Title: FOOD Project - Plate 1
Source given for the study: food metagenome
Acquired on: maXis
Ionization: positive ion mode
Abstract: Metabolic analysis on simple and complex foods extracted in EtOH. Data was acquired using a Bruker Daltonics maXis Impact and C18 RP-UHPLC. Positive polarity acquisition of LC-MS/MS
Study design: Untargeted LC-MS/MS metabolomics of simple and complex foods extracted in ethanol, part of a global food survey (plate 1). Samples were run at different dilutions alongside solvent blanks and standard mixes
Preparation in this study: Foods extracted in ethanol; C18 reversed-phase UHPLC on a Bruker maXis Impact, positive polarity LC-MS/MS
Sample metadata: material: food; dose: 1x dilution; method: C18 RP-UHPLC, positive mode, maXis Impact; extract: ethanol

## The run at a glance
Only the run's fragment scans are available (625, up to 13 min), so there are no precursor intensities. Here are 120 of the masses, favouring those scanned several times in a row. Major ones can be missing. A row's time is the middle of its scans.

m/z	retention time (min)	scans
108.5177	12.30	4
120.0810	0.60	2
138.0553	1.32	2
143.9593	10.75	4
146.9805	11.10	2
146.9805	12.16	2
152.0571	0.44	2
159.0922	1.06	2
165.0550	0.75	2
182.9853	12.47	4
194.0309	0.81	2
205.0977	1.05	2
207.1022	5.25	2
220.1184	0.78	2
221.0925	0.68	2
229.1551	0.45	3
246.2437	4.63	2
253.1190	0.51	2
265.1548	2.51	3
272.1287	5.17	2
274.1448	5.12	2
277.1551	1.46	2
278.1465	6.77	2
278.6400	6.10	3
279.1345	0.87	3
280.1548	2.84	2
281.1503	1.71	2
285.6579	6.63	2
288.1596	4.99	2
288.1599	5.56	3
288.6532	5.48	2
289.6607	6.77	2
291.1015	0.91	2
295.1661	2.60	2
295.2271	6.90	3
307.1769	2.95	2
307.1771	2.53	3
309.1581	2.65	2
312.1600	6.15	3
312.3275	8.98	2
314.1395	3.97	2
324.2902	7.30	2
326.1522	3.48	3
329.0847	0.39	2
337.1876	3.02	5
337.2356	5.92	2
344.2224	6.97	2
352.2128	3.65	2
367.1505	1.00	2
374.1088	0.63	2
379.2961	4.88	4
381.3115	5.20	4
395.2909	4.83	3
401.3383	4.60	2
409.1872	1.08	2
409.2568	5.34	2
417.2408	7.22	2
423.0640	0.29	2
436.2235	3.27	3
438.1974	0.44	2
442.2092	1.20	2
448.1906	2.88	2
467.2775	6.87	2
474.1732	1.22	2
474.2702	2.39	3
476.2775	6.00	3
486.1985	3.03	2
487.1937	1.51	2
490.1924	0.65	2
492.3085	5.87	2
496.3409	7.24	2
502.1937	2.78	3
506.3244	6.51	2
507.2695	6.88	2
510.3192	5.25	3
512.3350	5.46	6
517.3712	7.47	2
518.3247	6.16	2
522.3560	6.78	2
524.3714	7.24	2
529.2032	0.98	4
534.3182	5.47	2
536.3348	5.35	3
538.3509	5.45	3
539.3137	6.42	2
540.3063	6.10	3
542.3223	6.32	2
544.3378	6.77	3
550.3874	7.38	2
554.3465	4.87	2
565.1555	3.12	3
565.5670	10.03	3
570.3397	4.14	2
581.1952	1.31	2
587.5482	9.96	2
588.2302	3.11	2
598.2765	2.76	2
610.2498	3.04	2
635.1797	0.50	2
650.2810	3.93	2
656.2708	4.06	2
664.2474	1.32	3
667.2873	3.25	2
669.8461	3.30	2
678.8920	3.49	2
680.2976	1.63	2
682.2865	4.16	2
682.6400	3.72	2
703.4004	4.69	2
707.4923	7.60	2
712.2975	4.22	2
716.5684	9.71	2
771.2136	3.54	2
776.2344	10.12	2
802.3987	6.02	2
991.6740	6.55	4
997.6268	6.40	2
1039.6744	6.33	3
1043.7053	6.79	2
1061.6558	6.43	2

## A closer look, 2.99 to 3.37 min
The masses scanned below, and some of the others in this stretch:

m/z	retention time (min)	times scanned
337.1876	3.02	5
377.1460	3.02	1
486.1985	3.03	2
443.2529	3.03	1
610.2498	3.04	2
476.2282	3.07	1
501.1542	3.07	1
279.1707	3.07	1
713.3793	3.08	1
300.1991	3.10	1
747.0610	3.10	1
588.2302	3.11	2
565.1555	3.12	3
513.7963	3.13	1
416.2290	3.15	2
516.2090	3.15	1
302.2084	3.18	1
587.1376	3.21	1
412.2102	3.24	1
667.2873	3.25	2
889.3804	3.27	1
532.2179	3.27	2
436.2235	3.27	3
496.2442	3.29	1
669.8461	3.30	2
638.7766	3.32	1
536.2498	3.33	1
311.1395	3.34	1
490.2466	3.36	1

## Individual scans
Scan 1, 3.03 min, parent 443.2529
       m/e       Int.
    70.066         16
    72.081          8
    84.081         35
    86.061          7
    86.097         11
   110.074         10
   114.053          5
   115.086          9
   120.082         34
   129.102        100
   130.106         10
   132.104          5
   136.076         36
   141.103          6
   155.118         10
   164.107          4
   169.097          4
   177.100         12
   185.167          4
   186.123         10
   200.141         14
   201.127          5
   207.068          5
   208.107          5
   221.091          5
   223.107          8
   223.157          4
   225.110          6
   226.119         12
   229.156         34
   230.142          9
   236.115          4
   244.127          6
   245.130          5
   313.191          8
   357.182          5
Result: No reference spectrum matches. No formula scored well. By mass alone: 141.103 C7H13N2O+, 136.076 C8H10NO+, 129.102 C6H13N2O+, 120.082 C8H10N+, 115.086 C5H11N2O+, 86.097 C5H12N+, 86.061 C4H8NO+, 84.081 C5H10N+, 72.081 C4H10N+, 70.066 C4H8N+.

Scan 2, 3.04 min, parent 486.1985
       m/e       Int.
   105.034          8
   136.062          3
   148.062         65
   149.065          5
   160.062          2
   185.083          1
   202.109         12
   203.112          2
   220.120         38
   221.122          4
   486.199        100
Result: Tentative composition C23H28N5O7+.
Peak formulas, by exact mass:
486.199: precursor
220.120: C10H14N5O+
202.109: C10H12N5+
148.062: C6H6N5+
136.062: C5H6N5+
105.034: C7H5O+

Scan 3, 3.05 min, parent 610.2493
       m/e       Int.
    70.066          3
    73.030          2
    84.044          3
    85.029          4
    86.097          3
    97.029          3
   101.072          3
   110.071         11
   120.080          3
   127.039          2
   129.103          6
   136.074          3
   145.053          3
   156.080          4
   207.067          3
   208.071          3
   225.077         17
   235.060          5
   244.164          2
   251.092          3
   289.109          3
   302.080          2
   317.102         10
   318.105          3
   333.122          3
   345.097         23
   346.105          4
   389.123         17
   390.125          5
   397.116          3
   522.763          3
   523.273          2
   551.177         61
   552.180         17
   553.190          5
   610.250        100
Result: Tentative composition C24H40N3O15+. This spectrum alone may not be enough to confirm it.

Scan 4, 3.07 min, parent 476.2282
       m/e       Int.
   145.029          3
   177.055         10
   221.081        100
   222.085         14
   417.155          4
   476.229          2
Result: Tentative composition C25H34NO8+.
Peak formulas, by exact mass:
476.229: precursor
417.155: C22H25O8+
221.081: C12H13O4+
177.055: C10H9O3+

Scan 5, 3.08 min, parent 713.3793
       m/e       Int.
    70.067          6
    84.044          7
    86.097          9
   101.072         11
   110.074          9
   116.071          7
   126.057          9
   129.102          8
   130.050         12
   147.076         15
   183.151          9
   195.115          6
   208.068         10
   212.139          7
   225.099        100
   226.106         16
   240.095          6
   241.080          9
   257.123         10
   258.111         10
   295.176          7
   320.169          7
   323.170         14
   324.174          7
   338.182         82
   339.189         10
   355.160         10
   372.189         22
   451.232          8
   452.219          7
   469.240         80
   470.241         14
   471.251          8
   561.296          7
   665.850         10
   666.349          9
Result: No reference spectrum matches. No formula scored well. By mass alone: 147.076 C5H11N2O3+, 130.050 C5H8NO3+, 129.102 C6H13N2O+, 116.071 C5H10NO2+, 86.097 C5H12N+, 84.044 C4H6NO+.

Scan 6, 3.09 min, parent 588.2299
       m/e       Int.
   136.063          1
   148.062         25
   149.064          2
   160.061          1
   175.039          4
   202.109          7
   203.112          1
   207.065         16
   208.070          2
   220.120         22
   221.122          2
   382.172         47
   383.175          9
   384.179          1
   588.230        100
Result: Tentative composition C27H34N5O10+.
Peak formulas, by exact mass:
588.230: precursor
220.120: C10H14N5O+
207.065: C11H11O4+
202.109: C10H12N5+
175.039: C10H7O3+
148.062: C6H6N5+
Possible structures for C27H33N5O10 [M+H]+ (probability):
COc1cc(C=CC(=O)OCC2OC(OCC(C)=CCNc3ncnc4nc[nH]c34)C(O)C(O)C2O)cc(OC)c1O (in silico) (0.10)
other (0.90)

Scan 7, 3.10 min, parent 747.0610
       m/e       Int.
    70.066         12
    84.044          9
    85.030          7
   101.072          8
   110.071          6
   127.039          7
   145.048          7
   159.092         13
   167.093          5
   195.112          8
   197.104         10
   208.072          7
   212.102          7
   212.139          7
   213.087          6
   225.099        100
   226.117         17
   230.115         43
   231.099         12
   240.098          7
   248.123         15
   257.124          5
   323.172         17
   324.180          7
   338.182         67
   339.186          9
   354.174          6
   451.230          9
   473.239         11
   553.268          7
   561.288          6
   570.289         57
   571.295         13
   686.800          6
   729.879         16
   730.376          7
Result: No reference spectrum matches. No formula scored well. By mass alone: 159.092 C10H11N2+, 101.072 C4H9N2O+, 84.044 C4H6NO+, 70.066 C4H8N+.

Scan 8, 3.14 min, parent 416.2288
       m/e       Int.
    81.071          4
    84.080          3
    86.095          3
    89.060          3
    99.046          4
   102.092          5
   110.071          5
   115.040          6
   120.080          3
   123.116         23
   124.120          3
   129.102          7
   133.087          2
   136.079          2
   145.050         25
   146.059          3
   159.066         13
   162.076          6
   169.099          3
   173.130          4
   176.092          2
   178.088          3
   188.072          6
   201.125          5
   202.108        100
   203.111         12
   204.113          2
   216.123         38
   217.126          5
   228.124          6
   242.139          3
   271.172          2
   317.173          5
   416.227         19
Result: C20H34NO8+; most likely C20H33NO8 as [M+H]+. No structure assigned.
Peak formulas, by exact mass:
416.227: precursor
228.124: C11H18NO4+
216.123: C10H18NO4+
202.108: C9H16NO4+
188.072: C11H10NO2+
162.076: C6H12NO4+
159.066: C7H11O4+
145.050: C6H9O4+
123.116: C9H15+
115.040: C5H7O3+
102.092: C5H12NO+
Possible structures for C20H33NO8 [M+H]+ (probability):
COC(=O)CCC(=O)OC1CC(C)(C)N(CCOC(=O)CCC(=O)O)C(C)(C)C1 (in silico) (0.21)
other (0.79)

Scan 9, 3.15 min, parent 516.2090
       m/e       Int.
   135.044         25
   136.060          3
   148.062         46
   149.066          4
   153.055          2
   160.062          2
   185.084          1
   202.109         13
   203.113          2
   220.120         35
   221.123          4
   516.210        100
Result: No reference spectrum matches. No formula scored well. By mass alone: 153.055 C8H9O3+, 148.062 C6H6N5+.

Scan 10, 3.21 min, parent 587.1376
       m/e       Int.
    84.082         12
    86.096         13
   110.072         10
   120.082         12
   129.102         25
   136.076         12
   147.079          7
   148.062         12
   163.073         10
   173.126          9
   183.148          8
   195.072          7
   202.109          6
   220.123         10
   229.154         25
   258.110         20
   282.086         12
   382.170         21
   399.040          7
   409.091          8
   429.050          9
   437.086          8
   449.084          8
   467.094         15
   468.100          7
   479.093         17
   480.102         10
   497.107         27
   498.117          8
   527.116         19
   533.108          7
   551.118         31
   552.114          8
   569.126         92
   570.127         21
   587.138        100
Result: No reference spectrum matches. No formula scored well. Neutral losses: H2O to 569.126, 2 H2O to 551.118, C2H4O2 to 527.116. By mass alone: 148.062 C6H6N5+, 136.076 C8H10NO+, 129.102 C6H13N2O+, 120.082 C8H10N+, 84.082 C5H10N+.

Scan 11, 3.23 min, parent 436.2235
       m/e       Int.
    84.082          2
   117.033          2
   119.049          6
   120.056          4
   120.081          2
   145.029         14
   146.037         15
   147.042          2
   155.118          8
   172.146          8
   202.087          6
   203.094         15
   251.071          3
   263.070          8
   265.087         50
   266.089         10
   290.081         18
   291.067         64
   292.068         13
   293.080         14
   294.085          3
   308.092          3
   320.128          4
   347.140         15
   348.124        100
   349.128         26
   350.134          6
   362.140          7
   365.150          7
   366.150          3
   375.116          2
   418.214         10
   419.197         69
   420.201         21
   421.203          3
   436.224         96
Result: C25H30N3O4+; most likely C25H29N3O4 as [M+H]+. No structure assigned.
Peak formulas, by exact mass:
436.224: precursor
419.197: C25H27N2O4+
418.214: C25H28N3O3+
365.150: C21H21N2O4+
362.140: C22H20NO4+
348.124: C21H18NO4+
347.140: C21H19N2O3+
293.080: C18H13O4+
291.067: C18H11O4+
290.081: C18H12NO3+
265.087: C17H13O3+
203.094: C12H13NO2+•
202.087: C12H12NO2+
172.146: C8H18N3O+
155.118: C8H15N2O+
146.037: C9H6O2+•
145.029: C9H5O2+
120.056: C6H6N3+
119.049: C8H7O+
Possible structures for C25H29N3O4 [M+H]+ (probability):
Cadabicine, O=C1C=Cc2ccc(O)c(c2)Oc2ccc(cc2)C=CC(=O)NCCCNCCCCN1 (0.28)
O=C1C=Cc2ccc(cc2)Oc2cc(ccc2O)C=CC(=O)NCCCNCCCCN1 (in silico) (0.08)
other (0.64)

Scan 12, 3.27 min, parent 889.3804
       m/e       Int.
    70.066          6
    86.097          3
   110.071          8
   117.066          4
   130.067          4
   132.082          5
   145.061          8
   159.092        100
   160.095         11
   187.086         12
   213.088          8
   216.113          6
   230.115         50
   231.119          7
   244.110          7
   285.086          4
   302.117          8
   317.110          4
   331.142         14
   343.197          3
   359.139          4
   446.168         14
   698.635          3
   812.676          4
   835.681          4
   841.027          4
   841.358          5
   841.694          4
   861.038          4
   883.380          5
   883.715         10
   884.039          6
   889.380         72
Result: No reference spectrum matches. No formula scored well. By mass alone: 159.092 C10H11N2+, 145.061 C5H9N2O3+, 110.071 C5H8N3+.

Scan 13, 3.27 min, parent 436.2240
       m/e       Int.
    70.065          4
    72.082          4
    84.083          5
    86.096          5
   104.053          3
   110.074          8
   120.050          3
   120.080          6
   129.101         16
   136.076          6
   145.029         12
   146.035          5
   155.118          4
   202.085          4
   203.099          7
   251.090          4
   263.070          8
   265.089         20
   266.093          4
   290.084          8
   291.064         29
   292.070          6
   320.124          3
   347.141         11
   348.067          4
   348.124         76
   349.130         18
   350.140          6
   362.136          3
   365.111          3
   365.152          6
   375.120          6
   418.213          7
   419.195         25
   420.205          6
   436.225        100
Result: C25H30N3O4+; most likely C25H29N3O4 as [M+H]+. No structure assigned.
Peak formulas, by exact mass:
436.225: precursor
418.213: C25H28N3O3+
365.152: C21H21N2O4+
350.140: C21H20NO4+
348.124: C21H18NO4+
347.141: C21H19N2O3+
291.064: C16H9N3O3+•
263.070: C17H11O3+
155.118: C8H15N2O+
145.029: C9H5O2+
136.076: C8H10NO+
120.080: C8H10N+
72.082: C4H10N+
70.065: C4H8N+
Possible structures for C25H29N3O4 [M+H]+ (probability):
Cadabicine, O=C1C=Cc2ccc(O)c(c2)Oc2ccc(cc2)C=CC(=O)NCCCNCCCCN1 (0.28)
O=C1C=Cc2ccc(cc2)Oc2cc(ccc2O)C=CC(=O)NCCCNCCCCN1 (in silico) (0.08)
other (0.64)

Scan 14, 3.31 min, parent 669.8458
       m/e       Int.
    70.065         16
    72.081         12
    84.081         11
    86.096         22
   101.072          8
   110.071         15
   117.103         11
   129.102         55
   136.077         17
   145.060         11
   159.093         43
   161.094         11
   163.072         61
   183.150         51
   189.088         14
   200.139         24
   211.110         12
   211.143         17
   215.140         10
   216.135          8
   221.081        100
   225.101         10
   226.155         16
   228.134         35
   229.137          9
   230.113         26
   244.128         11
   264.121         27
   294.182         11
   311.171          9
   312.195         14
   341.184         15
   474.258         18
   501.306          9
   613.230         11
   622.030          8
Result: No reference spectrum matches. No formula scored well. By mass alone: 117.103 C5H13N2O+, 110.071 C5H8N3+, 101.072 C4H9N2O+, 86.096 C5H12N+, 84.081 C5H10N+, 72.081 C4H10N+, 70.065 C4H8N+.

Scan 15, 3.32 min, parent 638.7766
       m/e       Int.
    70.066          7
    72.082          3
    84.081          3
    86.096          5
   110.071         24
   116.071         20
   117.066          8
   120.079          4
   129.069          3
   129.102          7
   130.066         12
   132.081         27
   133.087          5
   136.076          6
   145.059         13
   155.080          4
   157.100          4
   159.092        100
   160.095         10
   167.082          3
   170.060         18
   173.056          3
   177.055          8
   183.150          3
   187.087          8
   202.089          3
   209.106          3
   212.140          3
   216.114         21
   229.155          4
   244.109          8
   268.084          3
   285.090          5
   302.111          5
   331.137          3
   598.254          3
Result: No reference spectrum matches. No formula scored well. By mass alone: 159.092 C10H11N2+, 136.076 C8H10NO+, 132.081 C9H10N+, 130.066 C9H8N+, 129.102 C6H13N2O+, 117.066 C4H9N2O2+, 116.071 C5H10NO2+, 110.071 C5H8N3+, 86.096 C5H12N+.

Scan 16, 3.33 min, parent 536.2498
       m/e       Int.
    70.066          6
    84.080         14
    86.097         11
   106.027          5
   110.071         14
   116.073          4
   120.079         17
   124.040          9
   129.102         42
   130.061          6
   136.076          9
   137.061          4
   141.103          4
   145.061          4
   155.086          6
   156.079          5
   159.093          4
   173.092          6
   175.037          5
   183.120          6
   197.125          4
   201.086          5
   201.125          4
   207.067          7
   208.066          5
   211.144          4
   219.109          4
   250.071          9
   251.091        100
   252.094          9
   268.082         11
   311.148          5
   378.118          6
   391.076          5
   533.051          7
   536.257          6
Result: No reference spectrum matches. No formula scored well. By mass alone: 173.092 C7H13N2O3+, 155.086 C12H11+, 136.076 C8H10NO+, 129.102 C6H13N2O+, 124.040 C6H6NO2+, 110.071 C5H8N3+, 86.097 C5H12N+, 84.080 C5H10N+.

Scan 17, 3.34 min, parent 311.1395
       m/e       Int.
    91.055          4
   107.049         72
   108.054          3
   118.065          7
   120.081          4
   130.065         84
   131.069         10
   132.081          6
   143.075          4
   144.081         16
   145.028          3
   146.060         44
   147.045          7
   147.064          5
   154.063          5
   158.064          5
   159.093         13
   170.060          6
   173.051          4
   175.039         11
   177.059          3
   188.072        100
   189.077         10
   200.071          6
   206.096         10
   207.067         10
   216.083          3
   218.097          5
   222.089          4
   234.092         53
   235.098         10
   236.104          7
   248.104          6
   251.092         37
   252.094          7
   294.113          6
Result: [M+H]+ of C18H18N2O3; a weak lead is O=C(O)C(Cc1c[nH]c2ccccc12)NCc1ccc(O)cc1 or something close to it.
Peak formulas, by exact mass:
294.113: C18H16NO3+
234.092: C16H12NO+
218.097: C16H12N+
206.096: C15H12N+
200.071: C12H10NO2+
188.072: C11H10NO2+
175.039: C10H7O3+
170.060: C11H8NO+
159.093: C10H11N2+
147.045: C9H7O2+
146.060: C9H8NO+
144.081: C10H10N+
132.081: C9H10N+
130.065: C9H8N+
120.081: C8H10N+
118.065: C8H8N+
107.049: C7H7O+
Possible structures for C18H18N2O3 [M+H]+ (probability):
O=C(O)C(Cc1c[nH]c2ccccc12)NCc1ccc(O)cc1 (0.28)
O=C(O)C(Cc1c[nH]c2ccccc12)NCc1ccccc1O (0.04)
other (0.68)

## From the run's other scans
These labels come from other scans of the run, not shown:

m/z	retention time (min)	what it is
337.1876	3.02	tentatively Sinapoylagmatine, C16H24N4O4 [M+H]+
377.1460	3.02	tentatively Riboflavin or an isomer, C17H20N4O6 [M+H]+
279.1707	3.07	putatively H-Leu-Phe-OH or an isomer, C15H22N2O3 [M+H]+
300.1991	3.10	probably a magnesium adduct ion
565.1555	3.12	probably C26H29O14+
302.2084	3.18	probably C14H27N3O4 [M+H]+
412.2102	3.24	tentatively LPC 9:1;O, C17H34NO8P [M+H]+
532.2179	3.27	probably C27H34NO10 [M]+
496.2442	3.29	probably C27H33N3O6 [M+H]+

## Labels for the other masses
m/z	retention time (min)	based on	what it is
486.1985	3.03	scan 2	tentatively C23H28N5O7+
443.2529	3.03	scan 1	unassigned
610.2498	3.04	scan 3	tentatively C24H40N3O15+
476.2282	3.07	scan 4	tentatively C25H34NO8+
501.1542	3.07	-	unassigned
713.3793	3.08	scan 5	unassigned
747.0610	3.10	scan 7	unassigned
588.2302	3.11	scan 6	tentatively C27H34N5O10+
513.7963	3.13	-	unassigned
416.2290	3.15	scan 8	probably C20H33NO8 [M+H]+
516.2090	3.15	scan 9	unassigned
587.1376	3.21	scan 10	unassigned
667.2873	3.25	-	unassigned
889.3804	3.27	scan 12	unassigned
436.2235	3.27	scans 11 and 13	probably C25H29N3O4 [M+H]+
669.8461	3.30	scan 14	unassigned
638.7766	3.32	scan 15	unassigned
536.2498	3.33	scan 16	unassigned
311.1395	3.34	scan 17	tentatively O=C(O)C(Cc1c[nH]c2ccccc12)NCc1ccc(O)cc1 or an isomer, C18H18N2O3 [M+H]+
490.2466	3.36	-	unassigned